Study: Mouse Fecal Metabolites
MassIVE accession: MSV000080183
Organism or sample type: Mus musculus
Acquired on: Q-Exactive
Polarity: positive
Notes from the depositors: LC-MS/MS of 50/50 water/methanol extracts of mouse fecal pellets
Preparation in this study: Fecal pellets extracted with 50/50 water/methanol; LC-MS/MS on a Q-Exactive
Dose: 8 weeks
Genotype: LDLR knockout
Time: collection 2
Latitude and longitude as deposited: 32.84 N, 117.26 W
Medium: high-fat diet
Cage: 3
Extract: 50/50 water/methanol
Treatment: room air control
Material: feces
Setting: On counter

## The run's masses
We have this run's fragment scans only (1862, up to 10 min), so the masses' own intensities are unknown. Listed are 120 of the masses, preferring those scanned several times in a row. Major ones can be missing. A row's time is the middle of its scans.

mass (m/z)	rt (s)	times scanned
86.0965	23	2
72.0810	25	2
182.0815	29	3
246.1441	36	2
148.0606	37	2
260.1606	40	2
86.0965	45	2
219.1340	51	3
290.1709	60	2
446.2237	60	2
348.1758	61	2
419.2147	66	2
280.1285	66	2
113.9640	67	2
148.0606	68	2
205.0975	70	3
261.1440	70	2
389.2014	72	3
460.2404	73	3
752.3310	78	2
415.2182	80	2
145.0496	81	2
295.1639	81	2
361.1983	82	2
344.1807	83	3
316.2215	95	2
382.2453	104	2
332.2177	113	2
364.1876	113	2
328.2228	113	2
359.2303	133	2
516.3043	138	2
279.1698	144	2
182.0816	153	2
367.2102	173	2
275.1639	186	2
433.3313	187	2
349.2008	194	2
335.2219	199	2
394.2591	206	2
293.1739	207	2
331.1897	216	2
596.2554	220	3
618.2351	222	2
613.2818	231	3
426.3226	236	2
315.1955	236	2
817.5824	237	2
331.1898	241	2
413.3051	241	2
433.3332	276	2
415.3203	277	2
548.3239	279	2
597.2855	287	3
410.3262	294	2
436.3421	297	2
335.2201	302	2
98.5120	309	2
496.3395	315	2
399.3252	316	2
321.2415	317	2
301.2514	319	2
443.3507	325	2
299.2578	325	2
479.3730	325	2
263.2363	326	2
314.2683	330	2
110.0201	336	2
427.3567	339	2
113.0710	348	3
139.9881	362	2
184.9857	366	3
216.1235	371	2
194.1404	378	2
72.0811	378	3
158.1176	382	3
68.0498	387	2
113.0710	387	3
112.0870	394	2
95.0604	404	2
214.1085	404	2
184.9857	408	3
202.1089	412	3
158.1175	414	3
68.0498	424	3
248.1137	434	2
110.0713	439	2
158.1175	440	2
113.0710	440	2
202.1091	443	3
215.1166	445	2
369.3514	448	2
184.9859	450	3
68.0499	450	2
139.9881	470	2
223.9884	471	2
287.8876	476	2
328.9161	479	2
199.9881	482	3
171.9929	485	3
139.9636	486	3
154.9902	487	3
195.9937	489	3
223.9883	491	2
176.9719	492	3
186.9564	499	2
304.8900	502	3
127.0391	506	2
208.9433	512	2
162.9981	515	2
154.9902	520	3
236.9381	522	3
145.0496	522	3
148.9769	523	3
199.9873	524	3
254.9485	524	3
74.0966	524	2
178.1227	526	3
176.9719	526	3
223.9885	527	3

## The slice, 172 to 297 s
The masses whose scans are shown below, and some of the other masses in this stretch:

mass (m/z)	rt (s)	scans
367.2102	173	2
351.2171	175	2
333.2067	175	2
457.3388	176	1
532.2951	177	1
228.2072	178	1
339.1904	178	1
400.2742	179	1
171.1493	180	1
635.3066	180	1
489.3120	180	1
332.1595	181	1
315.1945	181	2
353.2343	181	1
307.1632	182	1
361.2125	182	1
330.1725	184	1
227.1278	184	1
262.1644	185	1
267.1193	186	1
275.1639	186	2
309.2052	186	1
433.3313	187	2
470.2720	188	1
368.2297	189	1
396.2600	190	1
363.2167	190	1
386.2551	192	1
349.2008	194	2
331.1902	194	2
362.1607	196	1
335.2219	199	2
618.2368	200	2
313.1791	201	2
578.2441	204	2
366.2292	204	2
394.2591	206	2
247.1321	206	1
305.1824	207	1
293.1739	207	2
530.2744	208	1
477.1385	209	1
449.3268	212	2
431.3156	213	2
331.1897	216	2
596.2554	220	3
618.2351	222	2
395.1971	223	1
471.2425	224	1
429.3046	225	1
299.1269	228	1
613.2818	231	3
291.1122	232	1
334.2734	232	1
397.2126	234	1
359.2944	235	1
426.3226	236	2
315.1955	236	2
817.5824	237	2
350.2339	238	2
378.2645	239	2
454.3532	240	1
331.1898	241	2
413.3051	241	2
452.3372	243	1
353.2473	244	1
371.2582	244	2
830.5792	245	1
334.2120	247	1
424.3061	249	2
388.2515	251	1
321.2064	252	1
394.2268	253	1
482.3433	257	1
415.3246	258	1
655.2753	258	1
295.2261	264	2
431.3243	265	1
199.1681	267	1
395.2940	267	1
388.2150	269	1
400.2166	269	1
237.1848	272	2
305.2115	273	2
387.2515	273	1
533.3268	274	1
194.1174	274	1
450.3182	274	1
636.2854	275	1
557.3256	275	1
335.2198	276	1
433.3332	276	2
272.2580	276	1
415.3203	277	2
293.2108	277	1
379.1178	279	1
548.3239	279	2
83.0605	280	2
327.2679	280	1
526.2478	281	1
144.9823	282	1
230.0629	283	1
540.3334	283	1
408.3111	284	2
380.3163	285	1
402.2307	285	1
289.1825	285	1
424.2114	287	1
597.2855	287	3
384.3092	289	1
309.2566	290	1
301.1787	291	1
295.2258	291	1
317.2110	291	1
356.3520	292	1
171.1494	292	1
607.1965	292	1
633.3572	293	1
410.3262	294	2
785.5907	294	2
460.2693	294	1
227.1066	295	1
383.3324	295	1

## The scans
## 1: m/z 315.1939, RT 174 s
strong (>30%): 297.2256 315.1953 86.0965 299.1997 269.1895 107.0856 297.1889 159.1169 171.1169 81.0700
Mass differences fit CH2O2 to 269.1895. Fragments with one fitting formula: 159.1169 C12H15+, 107.0856 C8H11+, 86.0965 C5H12N+, 81.0700 C6H9+. Commonly read as 86.0965 (leucine or isoleucine immonium), though other structures fit.

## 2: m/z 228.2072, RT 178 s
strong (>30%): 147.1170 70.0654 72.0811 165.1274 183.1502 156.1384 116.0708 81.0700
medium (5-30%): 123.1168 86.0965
Tentative composition C12H26N3O+. This spectrum alone may not be enough to confirm it. (p = 0.79).
Peak formulas, by exact mass:
70.0654 C4H8N+
72.0811 C4H10N+
81.0700 C6H9+
86.0965 C5H12N+
123.1168 C9H15+
156.1384 C9H18NO+
183.1502 C10H19N2O+

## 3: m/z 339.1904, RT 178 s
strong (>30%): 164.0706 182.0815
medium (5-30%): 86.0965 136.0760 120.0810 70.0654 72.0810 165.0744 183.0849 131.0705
Tentative formulas, best first: C17H27N2O5+ 0.19. Fragments with one fitting formula: 120.0810 C8H10N+, 86.0965 C5H12N+, 72.0810 C4H10N+, 70.0654 C4H8N+. Commonly read as 86.0965 (leucine or isoleucine immonium), though other structures fit.

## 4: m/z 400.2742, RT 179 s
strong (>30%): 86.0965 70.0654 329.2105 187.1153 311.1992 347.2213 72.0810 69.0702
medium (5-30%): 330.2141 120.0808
Fragments with one fitting formula: 120.0808 C8H10N+, 86.0965 C5H12N+, 72.0810 C4H10N+, 70.0654 C4H8N+, 69.0702 C5H9+. Commonly read as 120.0808 (phenylalanine immonium), 86.0965 (leucine or isoleucine immonium), 70.0654 (proline immonium), though other structures fit.

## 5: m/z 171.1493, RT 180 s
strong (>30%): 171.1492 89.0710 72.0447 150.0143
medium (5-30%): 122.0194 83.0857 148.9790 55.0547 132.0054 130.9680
Tentatively 3-Cyclohexyl-1,1-dimethylurea, CN(C)C(=O)NC1CCCCC1 (C9H18N2O, [M+H]+). (p = 0.62).
Peak formulas, by exact mass:
55.0547 C4H7+
72.0447 C3H6NO+
83.0857 C6H11+
89.0710 C3H9N2O+
171.1492 C9H19N2O+ (precursor)
Candidates for C9H18N2O [M+H]+, with the chance of each:
3-Cyclohexyl-1,1-dimethylurea, CN(C)C(=O)NC1CCCCC1, p=62%
not listed, p=38%

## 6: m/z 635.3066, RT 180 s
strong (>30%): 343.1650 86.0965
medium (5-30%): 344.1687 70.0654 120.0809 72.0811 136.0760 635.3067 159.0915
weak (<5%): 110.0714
Tentative composition C34H43N4O8+. (p = 0.70).
Peak formulas, by exact mass:
70.0654 C4H8N+
72.0811 C4H10N+
86.0965 C5H12N+
110.0714 C5H8N3+
120.0809 C8H10N+
136.0760 C8H10NO+
159.0915 C10H11N2+
343.1650 C19H23N2O4+
635.3067 C34H43N4O8+ (precursor)

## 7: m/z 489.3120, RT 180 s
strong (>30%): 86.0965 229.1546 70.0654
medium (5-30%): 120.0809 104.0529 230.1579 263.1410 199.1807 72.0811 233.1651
Likely formula C26H40N4O5 ([M+H]+, ion C26H41N4O5+). (p = 0.87). Class: Polypeptides. This scan alone may not settle the call.
Peak formulas, by exact mass:
70.0654 C4H8N+
72.0811 C4H10N+
86.0965 C5H12N+
120.0809 C8H10N+
199.1807 C11H23N2O+
229.1546 C11H21N2O3+
233.1651 C14H21N2O+
Candidates for C26H40N4O5 [M+H]+, with the chance of each:
CCC(C)C(N)C(=O)NC(Cc1ccccc1)C(=O)NC(C(=O)N1CCCC1C(=O)O)C(C)CC (in silico), p=7%
CCC(C)C(N)C(=O)NC(Cc1ccccc1)C(=O)NC(CC(C)C)C(=O)N1CCCC1C(=O)O (in silico), p=3%
not listed, p=90%

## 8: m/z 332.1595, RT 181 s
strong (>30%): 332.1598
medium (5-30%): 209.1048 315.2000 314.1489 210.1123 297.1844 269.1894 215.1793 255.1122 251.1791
Likely formula C17H21N3O4 ([M+H]+, ion C17H22N3O4+). This scan alone may not settle the call. (p = 0.77).
Peak formulas, by exact mass:
210.1123 C11H16NO3+
255.1122 C15H15N2O2+
314.1489 C17H20N3O3+
332.1598 C17H22N3O4+ (precursor)
Candidates for C17H18N2O4 [M+NH4]+, with the chance of each:
DMCM, CCc1c(C(=O)OC)ncc2[nH]c3cc(OC)c(OC)cc3c12, p=15%
not listed, p=85%

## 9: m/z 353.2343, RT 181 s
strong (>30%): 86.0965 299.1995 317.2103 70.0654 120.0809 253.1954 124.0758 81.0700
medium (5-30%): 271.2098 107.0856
Fragments with one fitting formula: 120.0809 C8H10N+, 107.0856 C8H11+, 86.0965 C5H12N+, 81.0700 C6H9+, 70.0654 C4H8N+. Commonly read as 120.0809 (phenylalanine immonium), 86.0965 (leucine or isoleucine immonium), 70.0654 (proline immonium), though other structures fit.

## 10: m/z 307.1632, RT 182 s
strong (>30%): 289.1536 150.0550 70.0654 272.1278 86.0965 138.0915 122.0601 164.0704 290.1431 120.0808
Composition C16H23N2O4+; not identified further. This scan alone may not settle the call. (p = 0.93).
Peak formulas, by exact mass:
70.0654 C4H8N+
86.0965 C5H12N+
120.0808 C8H10N+
122.0601 C7H8NO+
138.0915 C8H12NO+
150.0550 C8H8NO2+
164.0704 C9H10NO2+
272.1278 C16H18NO3+
289.1536 C16H21N2O3+

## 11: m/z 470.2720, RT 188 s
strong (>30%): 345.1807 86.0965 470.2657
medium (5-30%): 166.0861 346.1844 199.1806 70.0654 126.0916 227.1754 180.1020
Fragments with one fitting formula: 86.0965 C5H12N+, 70.0654 C4H8N+. Commonly read as 86.0965 (leucine or isoleucine immonium), 70.0654 (proline immonium), though other structures fit.

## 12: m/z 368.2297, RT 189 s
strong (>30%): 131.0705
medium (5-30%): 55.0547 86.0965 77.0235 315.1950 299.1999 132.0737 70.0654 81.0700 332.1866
Fragments with one fitting formula: 86.0965 C5H12N+, 81.0700 C6H9+, 77.0235 C2H5O3+, 70.0654 C4H8N+, 55.0547 C4H7+. Commonly read as 86.0965 (leucine or isoleucine immonium), though other structures fit.

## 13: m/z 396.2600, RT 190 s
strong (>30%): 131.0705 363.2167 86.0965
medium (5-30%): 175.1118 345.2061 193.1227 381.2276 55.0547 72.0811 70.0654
Fragments with one fitting formula: 86.0965 C5H12N+, 72.0811 C4H10N+, 70.0654 C4H8N+, 55.0547 C4H7+. Commonly read as 86.0965 (leucine or isoleucine immonium), though other structures fit.

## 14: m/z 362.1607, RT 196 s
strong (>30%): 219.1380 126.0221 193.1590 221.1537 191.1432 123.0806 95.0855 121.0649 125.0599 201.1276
Tentative composition C16H28NO6S+. (p = 0.55).
Peak formulas, by exact mass:
95.0855 C7H11+
121.0649 C8H9O+
123.0806 C8H11O+
125.0599 C7H9O2+
126.0221 C2H8NO3S+
191.1432 C13H19O+
193.1590 C13H21O+
201.1276 C14H17O+
219.1380 C14H19O2+
221.1537 C14H21O2+

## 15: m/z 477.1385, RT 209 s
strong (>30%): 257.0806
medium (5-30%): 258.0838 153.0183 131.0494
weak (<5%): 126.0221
Tentative composition C23H25O11+. (p = 0.60).
Peak formulas, by exact mass:
131.0494 C9H7O+
153.0183 C7H5O4+
257.0806 C15H13O4+

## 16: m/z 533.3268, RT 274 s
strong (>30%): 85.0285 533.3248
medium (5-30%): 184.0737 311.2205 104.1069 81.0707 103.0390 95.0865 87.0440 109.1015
Tentative composition C26H49N2O7S+. This scan alone may not settle the call. (p = 0.71).
Peak formulas, by exact mass:
81.0707 C6H9+
85.0285 C4H5O2+
87.0440 C4H7O2+
95.0865 C7H11+
103.0390 C4H7O3+
104.1069 C5H14NO+
109.1015 C8H13+
533.3248 C26H49N2O7S+ (precursor)

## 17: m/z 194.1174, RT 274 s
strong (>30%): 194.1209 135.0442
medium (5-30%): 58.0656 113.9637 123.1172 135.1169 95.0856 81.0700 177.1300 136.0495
Tentative formulas, best first: C11H16NO2+ 0.43. Mass differences fit C3H9N to 135.0442. Fragments with one fitting formula: 135.1169 C10H15+, 123.1172 C9H15+, 95.0856 C7H11+, 81.0700 C6H9+, 58.0656 C3H8N+.

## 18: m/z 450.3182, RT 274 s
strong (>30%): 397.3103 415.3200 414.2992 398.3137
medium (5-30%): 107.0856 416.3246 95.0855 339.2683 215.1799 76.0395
Composition C26H44NO5+; not identified further. (p = 1.00). Class: Steroids and steroid derivatives.
Peak formulas, by exact mass:
76.0395 C2H6NO2+
95.0855 C7H11+
107.0856 C8H11+
215.1799 C16H23+
339.2683 C24H35O+
414.2992 C26H40NO3+

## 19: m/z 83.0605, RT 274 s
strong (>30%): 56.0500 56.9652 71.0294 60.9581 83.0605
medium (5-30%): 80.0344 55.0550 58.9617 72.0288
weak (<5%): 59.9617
Composition C4H7N2+; not identified further. This scan alone may not settle the call. Some main peaks are unassigned, so the spectrum may be mixed.

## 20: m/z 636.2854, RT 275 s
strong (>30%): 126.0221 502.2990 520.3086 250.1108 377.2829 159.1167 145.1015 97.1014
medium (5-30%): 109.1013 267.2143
Fragments with one fitting formula: 145.1015 C11H13+, 109.1013 C8H13+, 97.1014 C7H13+.

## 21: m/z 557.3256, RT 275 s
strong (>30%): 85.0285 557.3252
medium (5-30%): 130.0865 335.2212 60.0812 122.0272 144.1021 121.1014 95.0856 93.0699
Fragments with one fitting formula: 121.1014 C9H13+, 95.0856 C7H11+, 93.0699 C7H9+, 85.0285 C4H5O2+, 60.0812 C3H10N+. Commonly read as 85.0285 (the acylcarnitine marker), though other structures fit.

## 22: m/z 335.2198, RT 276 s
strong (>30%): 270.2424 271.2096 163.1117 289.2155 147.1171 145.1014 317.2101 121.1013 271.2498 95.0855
Composition C20H31O4+; not identified further. This scan alone may not settle the call. (p = 0.97).
Peak formulas, by exact mass:
95.0855 C7H11+
121.1013 C9H13+
145.1014 C11H13+
147.1171 C11H15+
163.1117 C11H15O+
289.2155 C19H29O2+
317.2101 C20H29O3+
Candidates for C20H30O4 [M+H]+, with the chance of each:
Agathic acid, C=C1CCC2C(C)(C(=O)O)CCCC2(C)C1CCC(C)=CC(=O)O, p=21%
CC1(C(=O)O)CCCC2(C)C3CCC4CC3(CCC12)CC4C(=O)O, p=8%
C=CC1(C)CC(O)C2(CCC3C(C)(C(=O)O)CCCC3(C)C2=O)C1, p=4%
not listed, p=67%

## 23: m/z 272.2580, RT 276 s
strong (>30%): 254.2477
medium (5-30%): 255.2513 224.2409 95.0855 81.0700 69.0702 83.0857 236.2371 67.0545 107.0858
Likely formula C16H33NO2 ([M+H]+, ion C16H34NO2+). (p = 0.92).
Peak formulas, by exact mass:
67.0545 C5H7+
69.0702 C5H9+
81.0700 C6H9+
83.0857 C6H11+
95.0855 C7H11+
107.0858 C8H11+
236.2371 C16H30N+
254.2477 C16H32NO+

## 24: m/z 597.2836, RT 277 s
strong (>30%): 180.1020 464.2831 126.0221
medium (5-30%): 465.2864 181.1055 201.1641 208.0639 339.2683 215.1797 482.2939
Likely Taurochenodeoxycholic acid 3-sulfate, CC(CCC(=O)NCCS(=O)(=O)O)C1CCC2C3C(O)CC4CC(OS(=O)(=O)O)CCC4(C)C3CCC12C or a close isomer (C26H45NO9S2, [M+NH4]+). (p = 0.87). Class: Steroids and steroid derivatives.
Peak formulas, by exact mass:
126.0221 C2H8NO3S+
180.1020 C10H14NO2+
201.1641 C15H21+
208.0639 C7H14NO4S+
215.1797 C16H23+
339.2683 C24H35O+
482.2939 C23H48NO5S2+
Candidates for C26H45NO9S2 [M+NH4]+, with the chance of each:
Taurochenodeoxycholic acid 3-sulfate, CC(CCC(=O)NCCS(=O)(=O)O)C1CCC2C3C(O)CC4CC(OS(=O)(=O)O)CCC4(C)C3CCC12C, p=37%
Taurochenodeoxycholic acid 7-sulfate, CC(CCC(=O)NCCS(=O)(=O)O)C1CCC2C3C(OS(=O)(=O)O)CC4CC(O)CCC4(C)C3CCC12C, p=12%
taurodeoxycholic acid 3-sulfate, CC(CCC(=O)NCCS(=O)(=O)O)C1CCC2C3CCC4CC(OS(=O)(=O)O)CCC4(C)C3CC(O)C12C, p=9%
not listed, p=42%

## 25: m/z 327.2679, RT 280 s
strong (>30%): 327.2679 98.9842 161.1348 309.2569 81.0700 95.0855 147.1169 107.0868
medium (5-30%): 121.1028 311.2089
Composition C23H35O+; not identified further. (p = 0.91).
Peak formulas, by exact mass:
81.0700 C6H9+
95.0855 C7H11+
107.0868 C8H11+
147.1169 C11H15+
309.2569 C23H33+
327.2679 C23H35O+ (precursor)

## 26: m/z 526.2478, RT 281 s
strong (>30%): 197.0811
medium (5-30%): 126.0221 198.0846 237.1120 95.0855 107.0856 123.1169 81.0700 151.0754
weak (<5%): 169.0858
Fragments with one fitting formula: 123.1169 C9H15+, 107.0856 C8H11+, 95.0855 C7H11+, 81.0700 C6H9+.

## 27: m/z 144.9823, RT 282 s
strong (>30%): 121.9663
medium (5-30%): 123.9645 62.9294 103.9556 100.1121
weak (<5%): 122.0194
Reads as inorganic or metal-containing ion. (p = 0.80)

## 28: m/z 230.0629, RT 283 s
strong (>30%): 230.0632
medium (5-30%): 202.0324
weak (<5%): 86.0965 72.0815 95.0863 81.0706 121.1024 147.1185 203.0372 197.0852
Likely formula C13H11NOS ([M+H]+, ion C13H12NOS+).

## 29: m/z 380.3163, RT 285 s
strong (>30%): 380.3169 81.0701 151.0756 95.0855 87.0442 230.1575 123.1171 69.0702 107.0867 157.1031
Tentative composition C23H42NO3+. This scan alone may not settle the call. (p = 0.79).
Peak formulas, by exact mass:
69.0702 C5H9+
81.0701 C6H9+
87.0442 C4H7O2+
95.0855 C7H11+
107.0867 C8H11+
123.1171 C9H15+
151.0756 C9H11O2+
380.3169 C23H42NO3+ (precursor)

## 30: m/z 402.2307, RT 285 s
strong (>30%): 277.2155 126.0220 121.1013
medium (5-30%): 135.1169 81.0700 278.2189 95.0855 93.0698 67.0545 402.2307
A weak lead: FA 18:3;O amide of taurine, C20H35NO5S, [M+H]+. (p = 0.62).
Peak formulas, by exact mass:
67.0545 C5H7+
81.0700 C6H9+
93.0698 C7H9+
95.0855 C7H11+
121.1013 C9H13+
126.0220 C2H8NO3S+
135.1169 C10H15+
277.2155 C18H29O2+
402.2307 C20H36NO5S+ (precursor)

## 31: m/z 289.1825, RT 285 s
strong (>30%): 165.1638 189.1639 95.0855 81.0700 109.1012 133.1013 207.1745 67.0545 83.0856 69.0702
Likely formula C18H24O3 ([M+H]+, ion C18H25O3+). This scan alone may not settle the call. (p = 0.79).
Peak formulas, by exact mass:
67.0545 C5H7+
69.0702 C5H9+
81.0700 C6H9+
83.0856 C6H11+
95.0855 C7H11+
109.1012 C8H13+
133.1013 C10H13+
165.1638 C12H21+
189.1639 C14H21+
207.1745 C14H23O+

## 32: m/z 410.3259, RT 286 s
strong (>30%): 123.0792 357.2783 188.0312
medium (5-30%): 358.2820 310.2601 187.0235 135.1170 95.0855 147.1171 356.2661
Tentatively ChenoDeoxyCholic acid, CC(CCC(=O)O)C1CCC2C3C(O)CC4CC(O)CCC4(C)C3CCC12C or a related isomer (C24H40O4, [M+NH4]+). (p = 0.58). Class: Steroids and steroid derivatives.
Peak formulas, by exact mass:
95.0855 C7H11+
123.0792 C8H11O+
135.1170 C10H15+
147.1171 C11H15+
357.2783 C24H37O2+

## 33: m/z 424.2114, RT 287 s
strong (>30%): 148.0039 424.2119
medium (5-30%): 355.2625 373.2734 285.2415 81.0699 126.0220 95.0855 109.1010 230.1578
Elutes with scan 30, and together they fit one molecule, C20H35NO5S, as [M+H]+ there and [M+Na]+ here. That would make the ion C20H35NNaO5S+.
Peak formulas, by exact mass:
81.0699 C6H9+
95.0855 C7H11+
109.1010 C8H13+
126.0220 C2H8NO3S+
230.1578 C12H24NOS+
285.2415 C17H33O3+
424.2119 C20H35NNaO5S+ (precursor)

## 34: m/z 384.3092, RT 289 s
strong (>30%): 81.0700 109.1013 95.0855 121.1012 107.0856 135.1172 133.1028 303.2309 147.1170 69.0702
Tentative composition C22H42NO4+. (p = 0.78).
Peak formulas, by exact mass:
69.0702 C5H9+
81.0700 C6H9+
95.0855 C7H11+
107.0856 C8H11+
109.1013 C8H13+
121.1012 C9H13+
135.1172 C10H15+
147.1170 C11H15+
303.2309 C20H31O2+

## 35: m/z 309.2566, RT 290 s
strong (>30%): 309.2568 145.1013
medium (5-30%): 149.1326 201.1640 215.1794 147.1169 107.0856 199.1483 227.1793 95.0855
Tentative composition C23H33+. (p = 0.58).
Peak formulas, by exact mass:
95.0855 C7H11+
107.0856 C8H11+
145.1013 C11H13+
147.1169 C11H15+
149.1326 C11H17+
199.1483 C15H19+
201.1640 C15H21+
215.1794 C16H23+
227.1793 C17H23+
309.2568 C23H33+ (precursor)

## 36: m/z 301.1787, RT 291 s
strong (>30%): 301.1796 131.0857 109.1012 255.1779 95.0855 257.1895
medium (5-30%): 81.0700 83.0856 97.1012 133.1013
Tentatively Angustanoic acid G, CC(=O)c1ccc2c(c1)CCC1C(C)(C(=O)O)CCCC21C or a related isomer (C19H24O3, [M+H]+). (p = 0.51). Class: Prenol lipids.
Peak formulas, by exact mass:
81.0700 C6H9+
83.0856 C6H11+
95.0855 C7H11+
97.1012 C7H13+
109.1012 C8H13+
131.0857 C10H11+
133.1013 C10H13+
257.1895 C18H25O+
301.1796 C19H25O3+ (precursor)
Candidates for C19H24O3 [M+H]+, with the chance of each:
Angustanoic acid G, CC(=O)c1ccc2c(c1)CCC1C(C)(C(=O)O)CCCC21C, p=33%
not listed, p=67%

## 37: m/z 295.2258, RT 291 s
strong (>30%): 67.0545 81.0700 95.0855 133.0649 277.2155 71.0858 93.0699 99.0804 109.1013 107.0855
Composition C18H31O3+; not identified further. This scan alone may not settle the call. (p = 0.92).
Peak formulas, by exact mass:
67.0545 C5H7+
71.0858 C5H11+
81.0700 C6H9+
93.0699 C7H9+
95.0855 C7H11+
99.0804 C6H11O+
107.0855 C8H11+
109.1013 C8H13+
133.0649 C9H9O+
277.2155 C18H29O2+

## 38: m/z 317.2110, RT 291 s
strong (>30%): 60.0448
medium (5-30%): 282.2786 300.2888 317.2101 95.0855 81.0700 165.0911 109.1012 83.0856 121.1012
Likely formula C20H28O3 ([M+H]+, ion C20H29O3+). Some main peaks are unassigned, so the spectrum may be mixed.

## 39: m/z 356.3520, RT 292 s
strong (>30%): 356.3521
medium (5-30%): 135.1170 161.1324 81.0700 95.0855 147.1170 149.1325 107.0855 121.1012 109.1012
Tentative composition C22H46NO2+. (p = 0.52).
Peak formulas, by exact mass:
81.0700 C6H9+
95.0855 C7H11+
107.0855 C8H11+
109.1012 C8H13+
121.1012 C9H13+
135.1170 C10H15+
147.1170 C11H15+
149.1325 C11H17+
161.1324 C12H17+
356.3521 C22H46NO2+ (precursor)

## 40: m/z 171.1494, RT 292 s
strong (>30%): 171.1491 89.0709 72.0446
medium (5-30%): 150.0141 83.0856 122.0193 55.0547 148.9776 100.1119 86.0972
Tentatively 3-Cyclohexyl-1,1-dimethylurea, CN(C)C(=O)NC1CCCCC1 (C9H18N2O, [M+H]+). (p = 0.62).
Peak formulas, by exact mass:
55.0547 C4H7+
72.0446 C3H6NO+
83.0856 C6H11+
86.0972 C5H12N+
89.0709 C3H9N2O+
100.1119 C6H14N+
171.1491 C9H19N2O+ (precursor)
Candidates for C9H18N2O [M+H]+, with the chance of each:
3-Cyclohexyl-1,1-dimethylurea, CN(C)C(=O)NC1CCCCC1, p=62%
not listed, p=38%

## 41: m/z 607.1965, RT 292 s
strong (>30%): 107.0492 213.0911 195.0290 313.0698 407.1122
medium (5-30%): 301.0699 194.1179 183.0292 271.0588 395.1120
Likely formula C36H30O9 ([M+H]+, ion C36H31O9+). (p = 0.77).
Peak formulas, by exact mass:
107.0492 C7H7O+
183.0292 C8H7O5+
195.0290 C9H7O5+
213.0911 C14H13O2+
271.0588 C15H11O5+
301.0699 C16H13O6+
313.0698 C17H13O6+
395.1120 C22H19O7+
407.1122 C23H19O7+

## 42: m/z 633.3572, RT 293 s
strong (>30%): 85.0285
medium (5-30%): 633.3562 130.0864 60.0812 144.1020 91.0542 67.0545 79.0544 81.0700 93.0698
Fragments with one fitting formula: 93.0698 C7H9+, 91.0542 C7H7+, 85.0285 C4H5O2+, 81.0700 C6H9+, 79.0544 C6H7+, 67.0545 C5H7+, 60.0812 C3H10N+. Commonly read as 85.0285 (the acylcarnitine marker), though other structures fit.

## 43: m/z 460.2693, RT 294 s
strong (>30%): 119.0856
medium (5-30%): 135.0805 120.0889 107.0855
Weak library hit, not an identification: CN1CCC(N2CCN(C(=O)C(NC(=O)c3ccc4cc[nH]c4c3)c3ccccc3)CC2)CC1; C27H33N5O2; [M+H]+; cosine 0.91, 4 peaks. Fragments with one fitting formula: 119.0856 C9H11+, 107.0855 C8H11+.

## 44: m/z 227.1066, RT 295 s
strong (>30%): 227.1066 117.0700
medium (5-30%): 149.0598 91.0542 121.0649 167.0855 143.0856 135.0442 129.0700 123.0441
Tentatively Pinosylvin methyl ether, COc1cc(O)cc(C=Cc2ccccc2)c1 (C15H14O2, [M+H]+). (p = 0.65). Class: Stilbenes.
Peak formulas, by exact mass:
91.0542 C7H7+
117.0700 C9H9+
121.0649 C8H9O+
123.0441 C7H7O2+
129.0700 C10H9+
135.0442 C8H7O2+
143.0856 C11H11+
149.0598 C9H9O2+
167.0855 C13H11+
227.1066 C15H15O2+ (precursor)
Candidates for C15H14O2 [M+H]+, with the chance of each:
Pinosylvin methyl ether, COc1cc(O)cc(C=Cc2ccccc2)c1, p=65%
C=C1C(OC)=CC(=O)C1C=Cc1ccccc1, p=4%
5-methoxy-2-[(E)-2-phenylethenyl]phenol, COc1ccc(C=Cc2ccccc2)c(O)c1, p=3%
not listed, p=28%

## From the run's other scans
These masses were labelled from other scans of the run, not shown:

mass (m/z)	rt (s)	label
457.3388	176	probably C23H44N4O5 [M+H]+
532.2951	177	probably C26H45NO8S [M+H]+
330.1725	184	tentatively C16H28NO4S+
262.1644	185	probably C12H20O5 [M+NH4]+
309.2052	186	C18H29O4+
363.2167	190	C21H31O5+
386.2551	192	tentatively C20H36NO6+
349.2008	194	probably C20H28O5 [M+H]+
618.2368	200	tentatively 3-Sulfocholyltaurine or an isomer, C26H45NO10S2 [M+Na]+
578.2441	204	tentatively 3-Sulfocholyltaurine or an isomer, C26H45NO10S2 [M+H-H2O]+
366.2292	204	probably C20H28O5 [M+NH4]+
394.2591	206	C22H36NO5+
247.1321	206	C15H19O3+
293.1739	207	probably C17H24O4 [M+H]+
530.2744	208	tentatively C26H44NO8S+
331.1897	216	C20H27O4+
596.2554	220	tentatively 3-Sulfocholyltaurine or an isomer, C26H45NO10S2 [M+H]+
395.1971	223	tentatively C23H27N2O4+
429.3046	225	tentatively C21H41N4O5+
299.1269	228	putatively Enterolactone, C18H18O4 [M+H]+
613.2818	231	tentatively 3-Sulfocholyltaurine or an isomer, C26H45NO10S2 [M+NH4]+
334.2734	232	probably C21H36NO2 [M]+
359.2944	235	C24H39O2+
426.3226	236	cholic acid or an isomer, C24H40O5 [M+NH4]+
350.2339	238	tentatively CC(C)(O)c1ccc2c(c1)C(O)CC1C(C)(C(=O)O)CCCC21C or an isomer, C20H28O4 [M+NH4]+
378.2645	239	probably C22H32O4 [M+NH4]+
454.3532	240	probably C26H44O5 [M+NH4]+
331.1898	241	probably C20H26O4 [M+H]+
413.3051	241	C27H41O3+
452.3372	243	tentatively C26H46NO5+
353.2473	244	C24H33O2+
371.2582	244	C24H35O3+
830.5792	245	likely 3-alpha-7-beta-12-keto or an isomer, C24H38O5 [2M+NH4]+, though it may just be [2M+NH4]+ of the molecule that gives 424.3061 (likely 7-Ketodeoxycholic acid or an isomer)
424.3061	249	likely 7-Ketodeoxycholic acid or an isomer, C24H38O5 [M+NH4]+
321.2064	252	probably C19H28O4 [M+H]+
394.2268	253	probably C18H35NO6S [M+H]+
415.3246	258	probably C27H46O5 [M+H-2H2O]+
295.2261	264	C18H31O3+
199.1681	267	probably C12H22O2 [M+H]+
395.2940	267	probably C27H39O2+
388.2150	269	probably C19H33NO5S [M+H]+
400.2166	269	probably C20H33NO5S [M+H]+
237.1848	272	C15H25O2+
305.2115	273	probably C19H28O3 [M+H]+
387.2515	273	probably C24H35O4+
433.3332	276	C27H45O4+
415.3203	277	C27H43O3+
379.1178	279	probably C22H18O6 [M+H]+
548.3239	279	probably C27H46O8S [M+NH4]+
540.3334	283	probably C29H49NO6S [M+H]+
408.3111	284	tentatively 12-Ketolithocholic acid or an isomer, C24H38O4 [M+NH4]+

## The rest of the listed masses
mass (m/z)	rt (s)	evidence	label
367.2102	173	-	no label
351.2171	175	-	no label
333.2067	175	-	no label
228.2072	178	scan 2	tentatively C12H26N3O+
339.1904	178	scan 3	no label
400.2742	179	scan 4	no label
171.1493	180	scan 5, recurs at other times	tentatively 3-Cyclohexyl-1,1-dimethylurea, C9H18N2O [M+H]+ (perhaps background, or a peak's tail)
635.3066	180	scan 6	tentatively C34H43N4O8+
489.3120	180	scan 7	probably C26H40N4O5 [M+H]+
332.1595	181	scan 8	probably C17H21N3O4 [M+H]+
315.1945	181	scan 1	no label
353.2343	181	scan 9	no label
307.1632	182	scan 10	probably C16H23N2O4+
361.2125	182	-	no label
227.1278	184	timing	probably [M+H-H2O]+ of the molecule that gives 262.1644 (C12H20O5)
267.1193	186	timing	probably [M+Na]+ of the molecule that gives 262.1644 (C12H20O5)
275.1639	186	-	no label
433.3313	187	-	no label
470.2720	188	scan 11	no label
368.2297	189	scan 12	no label
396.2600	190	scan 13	no label
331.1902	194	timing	probably [M+H-H2O]+ of the molecule that gives 349.2008 (C20H28O5)
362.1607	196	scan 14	tentatively C16H28NO6S+
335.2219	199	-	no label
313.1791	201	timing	probably [M+H-2H2O]+ of the molecule that gives 366.2292 (C20H28O5)
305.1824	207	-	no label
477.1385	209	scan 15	tentatively C23H25O11+
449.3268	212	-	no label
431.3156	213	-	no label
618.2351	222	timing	probably [M+Na]+ of the molecule that gives 596.2554 (tentatively 3-Sulfocholyltaurine or an isomer)
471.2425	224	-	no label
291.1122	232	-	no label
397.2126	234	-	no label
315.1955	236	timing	probably [M+H-H2O]+ of the molecule that gives 350.2339 (C20H28O4)
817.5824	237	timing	probably [2M+H]+ of the molecule that gives 426.3226 (cholic acid or an isomer)
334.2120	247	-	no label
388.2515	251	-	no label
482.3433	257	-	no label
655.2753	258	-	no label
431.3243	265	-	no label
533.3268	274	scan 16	tentatively C26H49N2O7S+
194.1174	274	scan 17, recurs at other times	no label (perhaps background, or a peak's tail)
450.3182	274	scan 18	C26H44NO5+
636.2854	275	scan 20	no label
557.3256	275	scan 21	no label
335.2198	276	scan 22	probably C20H31O4+
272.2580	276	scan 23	probably C16H33NO2 [M+H]+
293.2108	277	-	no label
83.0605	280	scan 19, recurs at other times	probably C4H7N2+ (the spectrum may be mixed) (perhaps background, or a peak's tail)
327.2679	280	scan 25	C23H35O+
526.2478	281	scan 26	no label
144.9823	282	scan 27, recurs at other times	probably an inorganic or metal-containing ion (perhaps background, or a peak's tail)
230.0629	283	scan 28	probably C13H11NOS [M+H]+
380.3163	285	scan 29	tentatively C23H42NO3+
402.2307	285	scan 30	tentatively FA 18:3;O amide of taurine, C20H35NO5S [M+H]+
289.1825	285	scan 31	probably C18H24O3 [M+H]+
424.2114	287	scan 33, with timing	probably [M+Na]+ of the molecule that gives 402.2307 (tentatively FA 18:3;O amide of taurine)
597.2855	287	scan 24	likely Taurochenodeoxycholic acid 3-sulfate or an isomer, C26H45NO9S2 [M+NH4]+
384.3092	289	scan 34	tentatively C22H42NO4+
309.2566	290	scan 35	tentatively C23H33+
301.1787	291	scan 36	tentatively Angustanoic acid G or an isomer, C19H24O3 [M+H]+
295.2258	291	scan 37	probably C18H31O3+
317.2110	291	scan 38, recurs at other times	probably C20H28O3 [M+H]+ (the spectrum may be mixed) (perhaps background, or a peak's tail)
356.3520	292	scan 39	tentatively C22H46NO2+
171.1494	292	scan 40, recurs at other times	tentatively 3-Cyclohexyl-1,1-dimethylurea, C9H18N2O [M+H]+ (perhaps background, or a peak's tail)
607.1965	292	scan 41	probably C36H30O9 [M+H]+
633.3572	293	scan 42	no label
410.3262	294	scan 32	tentatively ChenoDeoxyCholic acid or an isomer, C24H40O4 [M+NH4]+
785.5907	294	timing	probably [2M+H]+ of the molecule that gives 410.3262 (tentatively ChenoDeoxyCholic acid or an isomer)
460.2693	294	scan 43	no label
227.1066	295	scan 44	tentatively Pinosylvin methyl ether, C15H14O2 [M+H]+
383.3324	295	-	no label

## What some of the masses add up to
- At 185 s, 3 masses probably come from one molecule, C12H20O5: 262.1644 [M+NH4]+, 267.1193 [M+Na]+ and 227.1278 [M+H-H2O]+.
- At 194 s, 2 masses probably come from one molecule, C20H28O5: 349.2008 [M+H]+ and 331.1902 [M+H-H2O]+.
- At 204 s, 2 masses probably come from one molecule, C20H28O5: 366.2292 [M+NH4]+ and 313.1791 [M+H-2H2O]+.
- At 220 s, 2 masses probably come from one molecule, tentatively 3-Sulfocholyltaurine or an isomer (C26H45NO10S2): 596.2554 [M+H]+ and 618.2351 [M+Na]+.
- At 236 s, 2 masses probably come from one molecule, cholic acid or an isomer (C24H40O5): 426.3226 [M+NH4]+ and 817.5824 [2M+H]+.
- At 238 s, 2 masses probably come from one molecule, tentatively CC(C)(O)c1ccc2c(c1)C(O)CC1C(C)(C(=O)O)CCCC21C or an isomer (C20H28O4): 350.2339 [M+NH4]+ and 315.1955 [M+H-H2O]+.
- At 285 s, 2 masses probably come from one molecule, tentatively FA 18:3;O amide of taurine (C20H35NO5S): 402.2307 [M+H]+ and 424.2114 [M+Na]+.
- At 294 s, 2 masses probably come from one molecule, tentatively ChenoDeoxyCholic acid or an isomer (C24H40O4): 410.3262 [M+NH4]+ and 785.5907 [2M+H]+.